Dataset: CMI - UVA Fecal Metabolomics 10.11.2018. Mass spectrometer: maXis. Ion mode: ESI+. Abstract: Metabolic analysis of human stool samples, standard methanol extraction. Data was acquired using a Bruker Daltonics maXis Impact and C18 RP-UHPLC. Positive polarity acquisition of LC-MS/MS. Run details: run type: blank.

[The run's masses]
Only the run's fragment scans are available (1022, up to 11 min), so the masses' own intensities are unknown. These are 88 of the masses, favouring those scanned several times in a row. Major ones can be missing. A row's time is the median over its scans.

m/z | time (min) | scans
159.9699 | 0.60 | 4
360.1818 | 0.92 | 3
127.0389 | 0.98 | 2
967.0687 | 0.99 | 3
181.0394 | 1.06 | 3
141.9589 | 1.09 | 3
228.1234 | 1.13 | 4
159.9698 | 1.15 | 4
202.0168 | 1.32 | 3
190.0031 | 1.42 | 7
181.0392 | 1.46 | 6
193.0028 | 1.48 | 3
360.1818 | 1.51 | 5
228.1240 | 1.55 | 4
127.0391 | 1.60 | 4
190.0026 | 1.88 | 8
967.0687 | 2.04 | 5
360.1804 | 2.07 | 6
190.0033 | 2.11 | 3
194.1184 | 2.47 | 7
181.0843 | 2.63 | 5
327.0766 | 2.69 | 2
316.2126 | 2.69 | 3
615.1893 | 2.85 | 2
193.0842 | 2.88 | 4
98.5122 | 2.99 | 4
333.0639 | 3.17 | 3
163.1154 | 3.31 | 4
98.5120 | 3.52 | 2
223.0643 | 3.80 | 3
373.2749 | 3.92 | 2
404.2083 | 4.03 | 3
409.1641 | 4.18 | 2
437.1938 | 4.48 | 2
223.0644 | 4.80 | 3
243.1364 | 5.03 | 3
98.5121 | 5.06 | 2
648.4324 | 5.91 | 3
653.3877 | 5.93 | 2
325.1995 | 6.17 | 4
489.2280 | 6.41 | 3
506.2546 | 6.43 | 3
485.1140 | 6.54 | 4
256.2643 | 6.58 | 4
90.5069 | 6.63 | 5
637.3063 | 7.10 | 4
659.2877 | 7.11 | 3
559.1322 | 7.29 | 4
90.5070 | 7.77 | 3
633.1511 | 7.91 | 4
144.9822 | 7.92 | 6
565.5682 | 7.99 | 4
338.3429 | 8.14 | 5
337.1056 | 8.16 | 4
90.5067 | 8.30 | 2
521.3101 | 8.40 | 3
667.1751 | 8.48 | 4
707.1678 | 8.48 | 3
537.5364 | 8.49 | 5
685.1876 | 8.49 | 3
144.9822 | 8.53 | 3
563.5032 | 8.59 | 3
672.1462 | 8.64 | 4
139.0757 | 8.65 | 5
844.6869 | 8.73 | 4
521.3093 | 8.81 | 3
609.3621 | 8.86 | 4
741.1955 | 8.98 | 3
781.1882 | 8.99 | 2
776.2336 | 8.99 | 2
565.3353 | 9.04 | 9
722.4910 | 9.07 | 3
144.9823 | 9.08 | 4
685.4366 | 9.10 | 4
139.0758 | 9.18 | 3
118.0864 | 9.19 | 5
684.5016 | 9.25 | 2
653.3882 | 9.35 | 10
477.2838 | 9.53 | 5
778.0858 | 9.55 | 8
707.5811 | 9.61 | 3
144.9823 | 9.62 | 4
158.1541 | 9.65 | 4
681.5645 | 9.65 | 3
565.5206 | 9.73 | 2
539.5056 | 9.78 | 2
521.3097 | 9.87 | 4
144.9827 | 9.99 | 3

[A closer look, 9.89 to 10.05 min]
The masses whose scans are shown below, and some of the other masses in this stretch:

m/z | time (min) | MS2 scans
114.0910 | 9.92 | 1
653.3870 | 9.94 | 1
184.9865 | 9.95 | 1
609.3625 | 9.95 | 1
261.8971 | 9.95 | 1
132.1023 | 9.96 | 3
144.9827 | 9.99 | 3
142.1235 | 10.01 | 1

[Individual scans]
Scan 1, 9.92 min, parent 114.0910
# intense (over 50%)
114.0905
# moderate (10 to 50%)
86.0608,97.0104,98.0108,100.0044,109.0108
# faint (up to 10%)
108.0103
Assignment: Tentative composition C6H12NO+. This ion alone may not settle the call.

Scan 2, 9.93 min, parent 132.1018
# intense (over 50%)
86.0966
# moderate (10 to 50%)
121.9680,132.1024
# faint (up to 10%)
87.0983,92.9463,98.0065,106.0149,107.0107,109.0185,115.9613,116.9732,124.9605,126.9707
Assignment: [M+H]+ of C6H13NO2; a weak lead is Leucine, CC(C)CC(N)C(=O)O or something close to it. Class: Carboxylic acids and derivatives.
Peak formulas, by exact mass: 132.1024 precursor | 86.0966 C5H12N+ (CH2O2 lost)

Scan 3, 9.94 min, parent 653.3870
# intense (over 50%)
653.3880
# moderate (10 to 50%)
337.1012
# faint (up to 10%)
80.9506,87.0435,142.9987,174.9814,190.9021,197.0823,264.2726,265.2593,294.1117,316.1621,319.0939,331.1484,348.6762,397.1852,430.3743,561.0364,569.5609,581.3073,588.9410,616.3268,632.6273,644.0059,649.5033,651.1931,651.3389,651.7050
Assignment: Low-mass fragments fit 142.9987 C5H3O5+, 87.0435 C4H7O2+.

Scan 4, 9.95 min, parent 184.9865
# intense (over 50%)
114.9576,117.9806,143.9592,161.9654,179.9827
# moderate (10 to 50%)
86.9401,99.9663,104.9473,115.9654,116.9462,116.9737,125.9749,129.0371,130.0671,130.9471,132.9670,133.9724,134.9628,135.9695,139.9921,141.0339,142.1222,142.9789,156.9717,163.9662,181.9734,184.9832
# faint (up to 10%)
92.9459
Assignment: Likely inorganic or metal-containing ion. This scan alone may not settle the call.

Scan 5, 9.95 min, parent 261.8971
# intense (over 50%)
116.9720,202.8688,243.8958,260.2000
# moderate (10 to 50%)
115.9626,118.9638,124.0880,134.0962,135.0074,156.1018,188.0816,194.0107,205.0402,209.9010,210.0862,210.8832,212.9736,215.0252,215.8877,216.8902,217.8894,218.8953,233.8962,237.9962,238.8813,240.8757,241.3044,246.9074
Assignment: Tentative composition C4H2BrNNaO6+. This scan alone may not settle the call.

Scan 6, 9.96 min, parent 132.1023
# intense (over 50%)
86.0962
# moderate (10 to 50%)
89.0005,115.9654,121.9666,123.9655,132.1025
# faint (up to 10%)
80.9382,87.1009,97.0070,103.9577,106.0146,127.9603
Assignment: [M+H]+ of C6H13NO2; a weak lead is Leucine, CC(C)CC(N)C(=O)O or something close to it. This scan alone may not settle the call.
Peak formulas, by exact mass: 132.1025 precursor | 86.0962 C5H12N+ (CH2O2 lost)

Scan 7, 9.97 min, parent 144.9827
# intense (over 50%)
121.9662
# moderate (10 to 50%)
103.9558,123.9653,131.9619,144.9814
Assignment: Tentative composition C5H2N2NaS+. This spectrum alone may not be enough to confirm it. Much of the strong signal is not assigned to this ion.

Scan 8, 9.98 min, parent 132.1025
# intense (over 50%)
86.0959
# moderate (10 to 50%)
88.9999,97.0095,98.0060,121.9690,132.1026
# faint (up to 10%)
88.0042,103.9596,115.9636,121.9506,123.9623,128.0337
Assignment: Likely formula C6H13NO2 ([M+H]+, ion C6H14NO2+). This scan alone may not settle the call.
Peak formulas, by exact mass: 132.1026 precursor | 86.0959 C5H12N+ (CH2O2 lost)
Possible structures for C6H13NO2 [M+H]+ (probability): Leucine, CC(C)CC(N)C(=O)O 0.11 | Isoleucine, CCC(C)C(N)C(=O)O 0.04 | none of these 0.85

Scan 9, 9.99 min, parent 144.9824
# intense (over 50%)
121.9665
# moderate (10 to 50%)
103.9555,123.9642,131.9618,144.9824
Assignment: Likely inorganic or metal-containing ion. This scan alone may not settle the call.

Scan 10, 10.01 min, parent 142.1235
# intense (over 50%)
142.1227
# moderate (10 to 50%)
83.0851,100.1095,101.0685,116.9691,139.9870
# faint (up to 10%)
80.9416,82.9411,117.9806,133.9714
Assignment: Tentative composition C8H16NO+.

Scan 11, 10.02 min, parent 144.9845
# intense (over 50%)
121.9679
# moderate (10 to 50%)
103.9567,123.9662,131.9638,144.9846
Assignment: Tentative composition C5H2N2NaS+. This spectrum alone may not be enough to confirm it. Much of the strong signal is not assigned to this ion.

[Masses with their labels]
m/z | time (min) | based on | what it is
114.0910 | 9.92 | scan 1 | tentatively C6H12NO+
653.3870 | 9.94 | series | likely an ethoxylated polymer, one of a series 44.026 Da apart in neutral mass
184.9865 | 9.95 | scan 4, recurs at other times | probably an inorganic or metal-containing ion (perhaps background, or a peak's tail)
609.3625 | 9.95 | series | likely an ethoxylated polymer, one of a series 44.026 Da apart in neutral mass
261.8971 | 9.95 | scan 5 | tentatively C4H2BrNNaO6+
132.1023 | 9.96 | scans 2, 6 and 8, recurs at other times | tentatively Leucine or an isomer, C6H13NO2 [M+H]+ (perhaps background, or a peak's tail)
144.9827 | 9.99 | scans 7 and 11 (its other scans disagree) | tentatively C5H2N2NaS+ (the spectrum may be mixed)
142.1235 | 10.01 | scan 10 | tentatively C8H16NO+